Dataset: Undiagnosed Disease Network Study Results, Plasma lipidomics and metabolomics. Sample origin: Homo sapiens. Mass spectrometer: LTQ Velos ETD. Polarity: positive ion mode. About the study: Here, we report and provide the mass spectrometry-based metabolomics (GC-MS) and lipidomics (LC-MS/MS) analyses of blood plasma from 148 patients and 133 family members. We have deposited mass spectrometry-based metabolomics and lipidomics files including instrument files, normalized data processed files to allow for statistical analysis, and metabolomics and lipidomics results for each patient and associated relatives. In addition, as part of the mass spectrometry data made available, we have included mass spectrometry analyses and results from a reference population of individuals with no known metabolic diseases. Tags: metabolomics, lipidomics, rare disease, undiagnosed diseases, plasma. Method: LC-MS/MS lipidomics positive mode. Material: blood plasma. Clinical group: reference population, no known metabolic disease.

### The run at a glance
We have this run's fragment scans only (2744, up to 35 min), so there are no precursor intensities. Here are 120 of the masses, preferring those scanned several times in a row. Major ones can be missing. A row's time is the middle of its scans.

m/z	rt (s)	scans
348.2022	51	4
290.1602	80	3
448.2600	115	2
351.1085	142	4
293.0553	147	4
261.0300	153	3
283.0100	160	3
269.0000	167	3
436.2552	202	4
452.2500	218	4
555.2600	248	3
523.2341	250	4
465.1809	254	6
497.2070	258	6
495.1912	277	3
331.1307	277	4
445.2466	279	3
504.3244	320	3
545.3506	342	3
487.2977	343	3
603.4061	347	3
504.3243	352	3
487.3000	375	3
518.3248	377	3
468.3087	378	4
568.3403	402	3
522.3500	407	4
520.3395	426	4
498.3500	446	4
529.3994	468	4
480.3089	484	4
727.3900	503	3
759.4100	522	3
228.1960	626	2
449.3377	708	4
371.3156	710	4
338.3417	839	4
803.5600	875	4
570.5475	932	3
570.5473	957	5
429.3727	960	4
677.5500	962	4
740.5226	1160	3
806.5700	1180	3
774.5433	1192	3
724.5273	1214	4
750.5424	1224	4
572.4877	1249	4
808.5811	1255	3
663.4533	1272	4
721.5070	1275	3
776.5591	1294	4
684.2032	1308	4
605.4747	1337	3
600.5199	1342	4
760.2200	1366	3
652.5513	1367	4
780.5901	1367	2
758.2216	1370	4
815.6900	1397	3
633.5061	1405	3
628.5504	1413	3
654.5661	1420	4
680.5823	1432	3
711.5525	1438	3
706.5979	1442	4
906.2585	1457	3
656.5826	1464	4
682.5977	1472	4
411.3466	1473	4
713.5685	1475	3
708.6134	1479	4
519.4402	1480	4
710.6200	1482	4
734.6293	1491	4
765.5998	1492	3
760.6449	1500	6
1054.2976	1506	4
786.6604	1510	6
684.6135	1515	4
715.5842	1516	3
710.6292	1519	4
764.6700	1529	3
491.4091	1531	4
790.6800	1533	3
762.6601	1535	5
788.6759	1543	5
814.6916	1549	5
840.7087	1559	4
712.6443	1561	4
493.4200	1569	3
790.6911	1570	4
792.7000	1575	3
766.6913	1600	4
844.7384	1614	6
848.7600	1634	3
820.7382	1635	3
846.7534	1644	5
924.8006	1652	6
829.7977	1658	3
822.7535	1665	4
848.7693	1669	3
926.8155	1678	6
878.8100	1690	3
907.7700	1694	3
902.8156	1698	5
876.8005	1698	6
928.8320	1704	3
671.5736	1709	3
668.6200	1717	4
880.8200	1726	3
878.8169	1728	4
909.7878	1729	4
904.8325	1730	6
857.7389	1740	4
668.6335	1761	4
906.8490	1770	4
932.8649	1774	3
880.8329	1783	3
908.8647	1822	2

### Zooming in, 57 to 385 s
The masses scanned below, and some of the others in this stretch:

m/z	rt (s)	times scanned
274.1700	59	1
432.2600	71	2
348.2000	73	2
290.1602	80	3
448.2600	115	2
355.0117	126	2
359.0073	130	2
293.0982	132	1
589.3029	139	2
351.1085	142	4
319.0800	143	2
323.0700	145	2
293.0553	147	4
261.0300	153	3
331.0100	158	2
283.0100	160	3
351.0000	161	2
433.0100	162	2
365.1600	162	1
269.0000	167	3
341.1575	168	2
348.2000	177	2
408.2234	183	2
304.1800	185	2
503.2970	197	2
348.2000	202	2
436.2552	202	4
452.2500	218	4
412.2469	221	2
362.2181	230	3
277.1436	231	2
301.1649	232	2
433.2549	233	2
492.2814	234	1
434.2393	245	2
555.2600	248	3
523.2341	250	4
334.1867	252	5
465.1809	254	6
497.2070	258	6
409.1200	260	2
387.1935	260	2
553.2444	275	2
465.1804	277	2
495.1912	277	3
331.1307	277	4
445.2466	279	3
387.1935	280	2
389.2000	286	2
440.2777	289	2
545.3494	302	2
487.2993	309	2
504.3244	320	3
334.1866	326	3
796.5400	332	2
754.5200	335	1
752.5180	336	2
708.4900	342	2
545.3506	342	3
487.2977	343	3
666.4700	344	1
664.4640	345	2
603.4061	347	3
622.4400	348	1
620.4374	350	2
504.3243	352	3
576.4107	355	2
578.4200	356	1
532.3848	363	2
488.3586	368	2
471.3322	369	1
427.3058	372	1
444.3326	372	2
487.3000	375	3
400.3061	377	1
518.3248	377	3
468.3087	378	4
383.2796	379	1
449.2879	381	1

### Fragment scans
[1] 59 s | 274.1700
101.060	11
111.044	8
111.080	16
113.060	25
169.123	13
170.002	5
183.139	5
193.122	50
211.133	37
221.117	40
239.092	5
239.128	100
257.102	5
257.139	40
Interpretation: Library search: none. Formula: undetermined. Small ions: 111.080 C7H11O+.

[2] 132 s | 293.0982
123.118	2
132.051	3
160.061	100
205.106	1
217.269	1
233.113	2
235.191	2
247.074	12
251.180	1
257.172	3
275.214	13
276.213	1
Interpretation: [M+H]+ of C10H16N2O8; a weak lead is EDTA, O=C(O)CN(CCN(CC(=O)O)CC(=O)O)CC(=O)O or something close to it. (p = 0.58). Class: Carboxylic acids and derivatives.
Annotated peaks: 160.061 = C6H10NO4+
Structure candidates for C10H16N2O8 [M+H]+, most likely first: EDTA, O=C(O)CN(CCN(CC(=O)O)CC(=O)O)CC(=O)O, p=34% | EDDS, O=C(O)CC(NCCNC(CC(=O)O)C(=O)O)C(=O)O, p=9% | not listed, p=57%

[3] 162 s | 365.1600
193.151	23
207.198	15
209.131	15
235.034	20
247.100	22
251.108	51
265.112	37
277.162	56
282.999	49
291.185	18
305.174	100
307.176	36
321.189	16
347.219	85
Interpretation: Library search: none. Formula: undetermined.

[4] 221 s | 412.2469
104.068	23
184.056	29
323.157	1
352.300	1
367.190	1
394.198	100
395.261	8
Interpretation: Composition C18H39NO7P+; not identified further. This scan alone may not settle the call. Much of the strong signal is not assigned to this ion.

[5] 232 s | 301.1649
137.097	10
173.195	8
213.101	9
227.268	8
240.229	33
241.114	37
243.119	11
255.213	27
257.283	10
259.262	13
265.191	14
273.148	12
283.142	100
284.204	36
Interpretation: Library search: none. Formula: undetermined. Small ions: 137.097 C9H13O+.

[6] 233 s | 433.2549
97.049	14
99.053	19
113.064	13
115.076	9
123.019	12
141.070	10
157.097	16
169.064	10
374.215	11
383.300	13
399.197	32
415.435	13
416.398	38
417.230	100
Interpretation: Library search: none. Formula: undetermined. Small ions: 141.070 C11H9+, 123.019 C5H3N2O2+, 115.076 C6H11O2+.

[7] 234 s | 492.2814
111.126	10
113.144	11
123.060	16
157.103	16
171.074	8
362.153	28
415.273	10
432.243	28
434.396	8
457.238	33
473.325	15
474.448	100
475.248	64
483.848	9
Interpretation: Ion formula probably C23H42NO10+. This scan alone may not settle the call.

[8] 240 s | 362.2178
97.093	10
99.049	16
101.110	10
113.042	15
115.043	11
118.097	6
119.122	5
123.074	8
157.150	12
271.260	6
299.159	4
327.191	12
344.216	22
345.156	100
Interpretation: Ion formula probably C17H32NO7+. This scan alone may not settle the call. Much of the strong signal is not assigned to this ion.

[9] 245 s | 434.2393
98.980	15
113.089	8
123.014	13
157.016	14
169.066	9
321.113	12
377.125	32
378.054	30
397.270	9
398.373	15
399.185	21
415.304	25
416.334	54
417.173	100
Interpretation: Ion formula probably C20H36NO9+. This scan alone may not settle the call.

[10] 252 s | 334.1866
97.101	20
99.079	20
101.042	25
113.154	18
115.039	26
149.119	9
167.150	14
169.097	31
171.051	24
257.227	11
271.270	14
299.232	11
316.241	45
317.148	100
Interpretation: Composition C15H28NO7+; not identified further. This scan alone may not settle the call.

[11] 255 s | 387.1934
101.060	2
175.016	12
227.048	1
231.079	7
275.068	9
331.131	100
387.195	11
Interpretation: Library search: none. Tentative formulas, best first: C19H32O6P+, score 0.38. Neutral losses: C4H8 to 331.131.

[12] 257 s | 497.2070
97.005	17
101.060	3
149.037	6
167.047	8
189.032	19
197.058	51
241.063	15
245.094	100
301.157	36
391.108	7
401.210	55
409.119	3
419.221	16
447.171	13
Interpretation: Ion formula probably C21H39O9P2+. (p = 0.51).
Annotated peaks: 447.171 = C20H33O7P2+ | 401.210 = C20H34O6P+ | 301.157 = C15H26O4P+ | 245.094 = C11H18O4P+ | 241.063 = C11H14O4P+ | 197.058 = C6H14O5P+ | 189.032 = C7H10O4P+ | 167.047 = C5H12O4P+ | 149.037 = C5H10O3P+ | 97.005 = CH6O3P+

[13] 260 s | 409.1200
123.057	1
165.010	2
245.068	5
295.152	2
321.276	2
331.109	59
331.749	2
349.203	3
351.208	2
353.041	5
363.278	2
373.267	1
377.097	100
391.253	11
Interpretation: Likely metal adduct ion. This scan alone may not settle the call. (p = 0.79)

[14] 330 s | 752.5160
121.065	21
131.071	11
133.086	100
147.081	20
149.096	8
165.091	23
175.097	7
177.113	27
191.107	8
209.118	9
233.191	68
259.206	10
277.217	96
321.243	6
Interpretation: [M+NH4]+ of C38H70O13; a weak lead is CC(C)(C)CC(C)(C)c1ccc(OCCOCCOCCOCCOCCOCCOCCOCCOCCOCCOCCOCCO)cc1 or something close to it. (p = 0.51).
Annotated peaks: 321.243 = C20H33O3+ | 277.217 = C18H29O2+ | 259.206 = C18H27O+ | 233.191 = C16H25O+ | 209.118 = C12H17O3+ | 191.107 = C12H15O2+ | 177.113 = C8H17O4+ | 175.097 = C8H15O4+ | 165.091 = C10H13O2+ | 149.096 = C10H13O+ | 147.081 = C10H11O+ | 133.086 = C6H13O3+ | 131.071 = C6H11O3+ | 121.065 = C8H9O+
Structure candidates for C38H70O13 [M+NH4]+, most likely first: CC(C)(C)CC(C)(C)c1ccc(OCCOCCOCCOCCOCCOCCOCCOCCOCCOCCOCCOCCO)cc1, p=42% | CCCCCCCCc1ccc(OCCOCCOCCOCCOCCOCCOCCOCCOCCOCCOCCOCCO)cc1, p=17% | not listed, p=41%

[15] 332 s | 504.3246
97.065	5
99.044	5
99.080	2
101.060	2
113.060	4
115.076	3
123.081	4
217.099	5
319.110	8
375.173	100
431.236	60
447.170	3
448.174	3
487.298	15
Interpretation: Ion formula probably C29H47NO4P+. (p = 0.59).
Annotated peaks: 487.298 = C29H44O4P+ | 431.236 = C25H36O4P+ | 375.173 = C21H28O4P+ | 319.110 = C17H20O4P+ | 217.099 = C10H18O3P+ | 97.065 = C6H9O+
Structure candidates for C29H43O4P [M+NH4]+, most likely first: CC(C)(C)c1cc2c(c(C(C)(C)C)c1)OP(=O)(O)Oc1c(cc(C(C)(C)C)cc1C(C)(C)C)C2, p=47% | not listed, p=53%

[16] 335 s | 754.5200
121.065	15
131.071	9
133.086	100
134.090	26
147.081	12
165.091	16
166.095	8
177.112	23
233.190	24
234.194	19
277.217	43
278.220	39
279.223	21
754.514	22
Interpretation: Ion formula probably C38H74NO13+. The selected precursor is its M+2 isotope peak. (p = 0.67)

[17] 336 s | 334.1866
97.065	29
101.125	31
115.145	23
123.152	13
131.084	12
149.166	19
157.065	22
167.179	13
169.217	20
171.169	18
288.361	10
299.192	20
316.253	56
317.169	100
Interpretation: Ion formula probably C15H28NO7+. This scan alone may not settle the call. Much of the strong signal is not assigned to this ion.

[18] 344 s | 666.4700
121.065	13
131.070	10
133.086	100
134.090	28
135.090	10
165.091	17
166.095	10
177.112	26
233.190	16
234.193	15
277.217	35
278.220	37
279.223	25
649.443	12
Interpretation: Ion C34H66NO11+, likely [M+NH4]+ of C34H62O11; structure open. The selected precursor is its M+2 isotope peak. (p = 0.82)

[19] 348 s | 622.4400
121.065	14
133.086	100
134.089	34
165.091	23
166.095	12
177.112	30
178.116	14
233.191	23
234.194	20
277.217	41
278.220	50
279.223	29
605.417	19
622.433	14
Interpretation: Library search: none. Tentative formulas, best first: C34H60N3O7+, score 0.37. Small ions: 133.086 C6H13O3+, 121.065 C8H9O+. Commonly read as 133.086 (polyethylene glycol unit), though other structures fit.

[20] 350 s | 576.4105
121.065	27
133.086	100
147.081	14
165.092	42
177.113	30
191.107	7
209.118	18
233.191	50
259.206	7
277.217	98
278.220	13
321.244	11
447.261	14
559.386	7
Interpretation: [M+NH4]+ of C30H54O9; best candidate, uncertain: Anapoe-X-114, CC(C)(C)CC(C)(C)c1ccc(OCCOCCOCCOCCOCCOCCOCCOCCO)cc1. (p = 0.61). Class: Benzene and substituted derivatives.
Annotated peaks: 559.386 = C30H55O9+ | 447.261 = C22H39O9+ | 277.217 = C18H29O2+ | 259.206 = C18H27O+ | 233.191 = C16H25O+ | 209.118 = C12H17O3+ | 191.107 = C12H15O2+ | 177.113 = C8H17O4+ | 165.092 = C10H13O2+ | 147.081 = C10H11O+ | 133.086 = C6H13O3+ | 121.065 = C8H9O+
Structure candidates for C30H54O9 [M+NH4]+, most likely first: Anapoe-X-114, CC(C)(C)CC(C)(C)c1ccc(OCCOCCOCCOCCOCCOCCOCCOCCO)cc1, p=61% | not listed, p=39%

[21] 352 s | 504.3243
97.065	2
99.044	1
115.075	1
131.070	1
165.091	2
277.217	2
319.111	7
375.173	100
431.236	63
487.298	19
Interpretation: Ion formula probably C29H47NO4P+. (p = 0.59).
Annotated peaks: 487.298 = C29H44O4P+ | 431.236 = C25H36O4P+ | 375.173 = C21H28O4P+ | 319.111 = C17H20O4P+
Structure candidates for C29H43O4P [M+NH4]+, most likely first: CC(C)(C)c1cc2c(c(C(C)(C)C)c1)OP(=O)(O)Oc1c(cc(C(C)(C)C)cc1C(C)(C)C)C2, p=47% | not listed, p=53%

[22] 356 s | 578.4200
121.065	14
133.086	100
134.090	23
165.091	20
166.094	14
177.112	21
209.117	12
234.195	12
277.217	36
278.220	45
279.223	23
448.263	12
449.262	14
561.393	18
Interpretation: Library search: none. Formula: undetermined. Neutral losses: NH3 to 561.393. Small ions: 133.086 C6H13O3+, 121.065 C8H9O+. Commonly read as 133.086 (polyethylene glycol unit), though other structures fit.

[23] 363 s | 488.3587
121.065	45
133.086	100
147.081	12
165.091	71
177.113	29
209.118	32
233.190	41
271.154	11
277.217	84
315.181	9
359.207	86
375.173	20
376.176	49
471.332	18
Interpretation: Likely CC(C)(C)CC(C)(C)c1ccc(OCCOCCOCCOCCOCCOCCO)cc1 (C26H46O7, [M+NH4]+). (p = 0.72). Class: Benzene and substituted derivatives.
Annotated peaks: 471.332 = C26H47O7+ | 359.207 = C18H31O7+ (piece *c1ccc(OCCOCCOCCOCCOCCOCCO)cc1) | 315.181 = C16H27O6+ | 271.154 = C14H23O5+ | 233.190 = C16H25O+ (piece *CCOc1ccc(C(C)(C)CC(C)(C)C)cc1) | 209.118 = C12H17O3+ | 165.091 = C10H13O2+ | 147.081 = C10H11O+ | 121.065 = C8H9O+
Structure candidates for C26H46O7 [M+NH4]+, most likely first: CC(C)(C)CC(C)(C)c1ccc(OCCOCCOCCOCCOCCOCCO)cc1, p=72% | not listed, p=28%

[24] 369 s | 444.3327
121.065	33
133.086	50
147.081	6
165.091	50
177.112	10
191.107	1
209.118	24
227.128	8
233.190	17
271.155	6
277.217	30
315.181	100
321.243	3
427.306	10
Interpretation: Likely CC(C)(C)CC(C)(C)c1ccc(OCCOCCOCCOCCOCCO)cc1 (C24H42O6, [M+NH4]+). (p = 0.71). Class: Benzene and substituted derivatives.
Annotated peaks: 427.306 = C24H43O6+ | 315.181 = C16H27O6+ (piece *c1ccc(OCCOCCOCCOCCOCCO)cc1) | 271.155 = C14H23O5+ | 233.190 = C16H25O+ (piece *CCOc1ccc(C(C)(C)CC(C)(C)C)cc1) | 227.128 = C12H19O4+ | 209.118 = C12H17O3+ | 165.091 = C10H13O2+ | 147.081 = C10H11O+ | 121.065 = C8H9O+
Structure candidates for C24H42O6 [M+NH4]+, most likely first: CC(C)(C)CC(C)(C)c1ccc(OCCOCCOCCOCCOCCO)cc1, p=71% | CCCCCC(C)(C)c1ccc(OCCOCCOCCOCCOCCO)cc1, p=4% | not listed, p=25%

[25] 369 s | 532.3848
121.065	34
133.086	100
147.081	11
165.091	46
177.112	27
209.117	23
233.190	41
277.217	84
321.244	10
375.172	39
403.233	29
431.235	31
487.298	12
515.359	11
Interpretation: Likely CC(C)(C)CC(C)(C)c1ccc(OCCOCCOCCOCCOCCOCCOCCO)cc1 (C28H50O8, [M+NH4]+). (p = 0.73). Class: Benzene and substituted derivatives.
Annotated peaks: 515.359 = C28H51O8+ | 403.233 = C20H35O8+ (piece *c1ccc(OCCOCCOCCOCCOCCOCCOCCO)cc1) | 277.217 = C18H29O2+ (piece *CCOCCOc1ccc(C(C)(C)CC(C)(C)C)cc1) | 233.190 = C16H25O+ (piece *CCOc1ccc(C(C)(C)CC(C)(C)C)cc1) | 209.117 = C12H17O3+ | 165.091 = C10H13O2+ | 147.081 = C10H11O+ | 121.065 = C8H9O+
Structure candidates for C28H50O8 [M+NH4]+, most likely first: CC(C)(C)CC(C)(C)c1ccc(OCCOCCOCCOCCOCCOCCOCCO)cc1, p=73% | not listed, p=27%

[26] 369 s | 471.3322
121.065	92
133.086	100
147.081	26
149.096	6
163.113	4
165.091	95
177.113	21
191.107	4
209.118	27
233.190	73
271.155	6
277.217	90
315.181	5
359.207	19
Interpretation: Appears at about the same time as scan 23, and the two masses fit one molecule, C26H46O7, as [M+NH4]+ there and [M+H]+ here. [M+H]+ of C26H46O7; best candidate, uncertain: CC(C)(C)CC(C)(C)c1ccc(OCCOCCOCCOCCOCCOCCO)cc1. (p = 0.67). Class: Benzene and substituted derivatives.
Annotated peaks: 359.207 = C18H31O7+ | 315.181 = C16H27O6+ | 277.217 = C18H29O2+ | 271.155 = C14H23O5+ | 233.190 = C16H25O+ | 209.118 = C12H17O3+ | 191.107 = C12H15O2+ | 165.091 = C10H13O2+ | 149.096 = C10H13O+ | 147.081 = C10H11O+ | 121.065 = C8H9O+
Structure candidates for C26H46O7 [M+H]+, most likely first: CC(C)(C)CC(C)(C)c1ccc(OCCOCCOCCOCCOCCOCCO)cc1, p=67% | not listed, p=33%

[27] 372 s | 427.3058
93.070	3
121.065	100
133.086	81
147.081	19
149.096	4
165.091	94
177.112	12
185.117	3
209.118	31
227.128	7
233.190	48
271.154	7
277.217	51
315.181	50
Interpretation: Elutes with scan 24, and together they fit one molecule, C24H42O6, as [M+NH4]+ there and [M+H]+ here. [M+H]+ of C24H42O6; best candidate, uncertain: CC(C)(C)CC(C)(C)c1ccc(OCCOCCOCCOCCOCCO)cc1. (p = 0.69). Class: Benzene and substituted derivatives.
Annotated peaks: 315.181 = C16H27O6+ | 277.217 = C18H29O2+ | 271.154 = C14H23O5+ | 233.190 = C16H25O+ | 227.128 = C12H19O4+ | 209.118 = C12H17O3+ | 165.091 = C10H13O2+ | 147.081 = C10H11O+ | 121.065 = C8H9O+
Structure candidates for C24H42O6 [M+H]+, most likely first: CC(C)(C)CC(C)(C)c1ccc(OCCOCCOCCOCCOCCO)cc1, p=69% | CCCCCC(C)(C)c1ccc(OCCOCCOCCOCCOCCO)cc1, p=4% | not listed, p=27%

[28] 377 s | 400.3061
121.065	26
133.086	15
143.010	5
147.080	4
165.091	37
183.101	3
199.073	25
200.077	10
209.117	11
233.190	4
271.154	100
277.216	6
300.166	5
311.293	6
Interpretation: Likely Triton X-45(n=4), CC(C)(C)CC(C)(C)c1ccc(OCCOCCOCCOCCO)cc1 (C22H38O5, [M+NH4]+). (p = 0.70). Class: Benzene and substituted derivatives.
Annotated peaks: 271.154 = C14H23O5+ (piece *c1ccc(OCCOCCOCCOCCO)cc1) | 209.117 = C12H17O3+ | 165.091 = C10H13O2+ | 121.065 = C8H9O+
Structure candidates for C22H38O5 [M+NH4]+, most likely first: Triton X-45(n=4), CC(C)(C)CC(C)(C)c1ccc(OCCOCCOCCOCCO)cc1, p=70% | not listed, p=30%

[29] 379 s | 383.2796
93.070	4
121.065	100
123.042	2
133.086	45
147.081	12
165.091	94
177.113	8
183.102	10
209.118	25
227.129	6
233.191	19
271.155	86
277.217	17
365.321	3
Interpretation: Comes out with scan 28, and together they fit one molecule, C22H38O5, as [M+NH4]+ there and [M+H]+ here. Likely Triton X-45(n=4), CC(C)(C)CC(C)(C)c1ccc(OCCOCCOCCOCCO)cc1 (C22H38O5, [M+H]+). (p = 0.75). Class: Benzene and substituted derivatives.
Annotated peaks: 277.217 = C18H29O2+ (piece *CCOCCOc1ccc(C(C)(C)CC(C)(C)C)cc1) | 271.155 = C14H23O5+ (piece *c1ccc(OCCOCCOCCOCCO)cc1) | 233.191 = C16H25O+ (piece *CCOc1ccc(C(C)(C)CC(C)(C)C)cc1) | 227.129 = C12H19O4+ | 209.118 = C12H17O3+ | 183.102 = C10H15O3+ | 165.091 = C10H13O2+ | 147.081 = C10H11O+ | 121.065 = C8H9O+
Structure candidates for C22H38O5 [M+H]+, most likely first: Triton X-45(n=4), CC(C)(C)CC(C)(C)c1ccc(OCCOCCOCCOCCO)cc1, p=75% | not listed, p=25%

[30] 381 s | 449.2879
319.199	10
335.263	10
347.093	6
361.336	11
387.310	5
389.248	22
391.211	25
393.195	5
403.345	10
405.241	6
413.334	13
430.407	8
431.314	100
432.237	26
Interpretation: Ion formula probably C24H42NaO6+. This ion alone may not settle the call.

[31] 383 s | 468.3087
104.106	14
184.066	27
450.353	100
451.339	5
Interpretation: Ion formula probably C22H47NO7P+. Much of the strong signal is not assigned to this ion.

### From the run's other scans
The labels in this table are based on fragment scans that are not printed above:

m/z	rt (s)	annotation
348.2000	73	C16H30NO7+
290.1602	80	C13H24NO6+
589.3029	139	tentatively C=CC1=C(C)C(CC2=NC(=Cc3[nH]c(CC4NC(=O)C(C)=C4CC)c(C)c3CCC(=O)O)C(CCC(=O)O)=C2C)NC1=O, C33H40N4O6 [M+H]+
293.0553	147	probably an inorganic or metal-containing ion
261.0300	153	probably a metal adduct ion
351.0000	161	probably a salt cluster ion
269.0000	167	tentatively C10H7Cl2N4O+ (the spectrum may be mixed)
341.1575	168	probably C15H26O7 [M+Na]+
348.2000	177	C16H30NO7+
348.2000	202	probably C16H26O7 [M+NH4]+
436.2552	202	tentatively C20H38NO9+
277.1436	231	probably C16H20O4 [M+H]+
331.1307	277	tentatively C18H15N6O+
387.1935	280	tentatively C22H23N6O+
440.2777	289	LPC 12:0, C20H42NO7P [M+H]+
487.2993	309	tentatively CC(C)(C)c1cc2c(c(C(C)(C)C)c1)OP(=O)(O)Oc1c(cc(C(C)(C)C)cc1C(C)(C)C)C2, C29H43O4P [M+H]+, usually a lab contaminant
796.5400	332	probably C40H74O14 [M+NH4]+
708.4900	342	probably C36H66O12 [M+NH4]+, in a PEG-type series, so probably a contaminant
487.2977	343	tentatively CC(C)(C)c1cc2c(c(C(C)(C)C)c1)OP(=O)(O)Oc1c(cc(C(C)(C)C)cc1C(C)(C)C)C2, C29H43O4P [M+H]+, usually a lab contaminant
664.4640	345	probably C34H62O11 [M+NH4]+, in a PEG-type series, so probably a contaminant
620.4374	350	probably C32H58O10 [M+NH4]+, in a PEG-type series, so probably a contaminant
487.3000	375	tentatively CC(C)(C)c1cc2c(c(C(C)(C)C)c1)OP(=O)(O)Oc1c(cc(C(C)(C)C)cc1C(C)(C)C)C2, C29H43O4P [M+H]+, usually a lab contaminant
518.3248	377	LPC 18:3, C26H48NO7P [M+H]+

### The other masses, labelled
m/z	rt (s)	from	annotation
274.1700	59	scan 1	unknown
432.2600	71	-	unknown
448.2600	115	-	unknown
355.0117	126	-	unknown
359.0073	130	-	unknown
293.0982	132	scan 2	tentatively EDTA or an isomer, C10H16N2O8 [M+H]+, usually a lab contaminant
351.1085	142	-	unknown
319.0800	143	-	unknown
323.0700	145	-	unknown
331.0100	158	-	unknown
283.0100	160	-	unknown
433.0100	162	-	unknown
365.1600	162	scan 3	unknown
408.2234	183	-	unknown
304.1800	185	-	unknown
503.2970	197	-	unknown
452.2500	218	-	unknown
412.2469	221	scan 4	probably C18H39NO7P+ (the spectrum may be mixed)
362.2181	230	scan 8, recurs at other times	tentatively C17H32NO7+ (the spectrum may be mixed) (perhaps background, or a peak's tail)
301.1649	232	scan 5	unknown
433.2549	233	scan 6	unknown
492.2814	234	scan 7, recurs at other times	tentatively C23H42NO10+ (perhaps background, or a peak's tail)
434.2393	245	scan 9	tentatively C20H36NO9+
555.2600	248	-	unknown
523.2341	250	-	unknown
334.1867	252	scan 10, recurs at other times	probably C15H28NO7+ (perhaps background, or a peak's tail)
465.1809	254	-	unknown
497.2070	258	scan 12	tentatively C21H39O9P2+
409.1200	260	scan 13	probably a metal adduct ion
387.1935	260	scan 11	unknown
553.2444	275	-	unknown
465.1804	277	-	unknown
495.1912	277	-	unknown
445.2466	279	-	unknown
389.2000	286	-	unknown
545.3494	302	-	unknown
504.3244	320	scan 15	tentatively C29H47NO4P+
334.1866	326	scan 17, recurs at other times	tentatively C15H28NO7+ (the spectrum may be mixed) (perhaps background, or a peak's tail)
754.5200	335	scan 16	perhaps an isotope peak of C38H74NO13+
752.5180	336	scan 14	tentatively CC(C)(C)CC(C)(C)c1ccc(OCCOCCOCCOCCOCCOCCOCCOCCOCCOCCOCCOCCO)cc1 or an isomer, C38H70O13 [M+NH4]+, usually a lab contaminant
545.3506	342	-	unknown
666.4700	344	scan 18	perhaps an isotope peak of C34H66NO11+
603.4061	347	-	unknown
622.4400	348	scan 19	unknown
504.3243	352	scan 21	tentatively C29H47NO4P+
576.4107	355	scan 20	tentatively Anapoe-X-114, C30H54O9 [M+NH4]+, usually a lab contaminant
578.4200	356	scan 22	unknown
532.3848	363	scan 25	likely CC(C)(C)CC(C)(C)c1ccc(OCCOCCOCCOCCOCCOCCOCCO)cc1, C28H50O8 [M+NH4]+, usually a lab contaminant
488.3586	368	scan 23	likely CC(C)(C)CC(C)(C)c1ccc(OCCOCCOCCOCCOCCOCCO)cc1, C26H46O7 [M+NH4]+, usually a lab contaminant
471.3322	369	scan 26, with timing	probably [M+H]+ of the molecule that gives 488.3586 (C26H46O7), usually a lab contaminant
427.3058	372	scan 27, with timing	probably [M+H]+ of the molecule that gives 444.3326 (likely CC(C)(C)CC(C)(C)c1ccc(OCCOCCOCCOCCOCCO)cc1), usually a lab contaminant
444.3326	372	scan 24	likely CC(C)(C)CC(C)(C)c1ccc(OCCOCCOCCOCCOCCO)cc1, C24H42O6 [M+NH4]+, usually a lab contaminant
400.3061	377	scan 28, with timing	probably [M+NH4]+ of the molecule that gives 383.2796 (likely Triton X-45(n=4)), usually a lab contaminant
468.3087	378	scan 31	tentatively C22H47NO7P+ (the spectrum may be mixed)
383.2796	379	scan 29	likely Triton X-45(n=4), C22H38O5 [M+H]+, usually a lab contaminant
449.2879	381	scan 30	tentatively C24H42NaO6+

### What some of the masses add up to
- At 368 s, 2 masses probably come from one molecule, likely CC(C)(C)CC(C)(C)c1ccc(OCCOCCOCCOCCOCCOCCO)cc1 (C26H46O7), usually a lab contaminant: 488.3586 [M+NH4]+ and 471.3322 [M+H]+.
- At 372 s, 2 masses probably come from one molecule, likely CC(C)(C)CC(C)(C)c1ccc(OCCOCCOCCOCCOCCO)cc1 (C24H42O6), usually a lab contaminant: 444.3326 [M+NH4]+ and 427.3058 [M+H]+.
- At 379 s, 2 masses probably come from one molecule, likely Triton X-45(n=4) (C22H38O5), usually a lab contaminant: 383.2796 [M+H]+ and 400.3061 [M+NH4]+.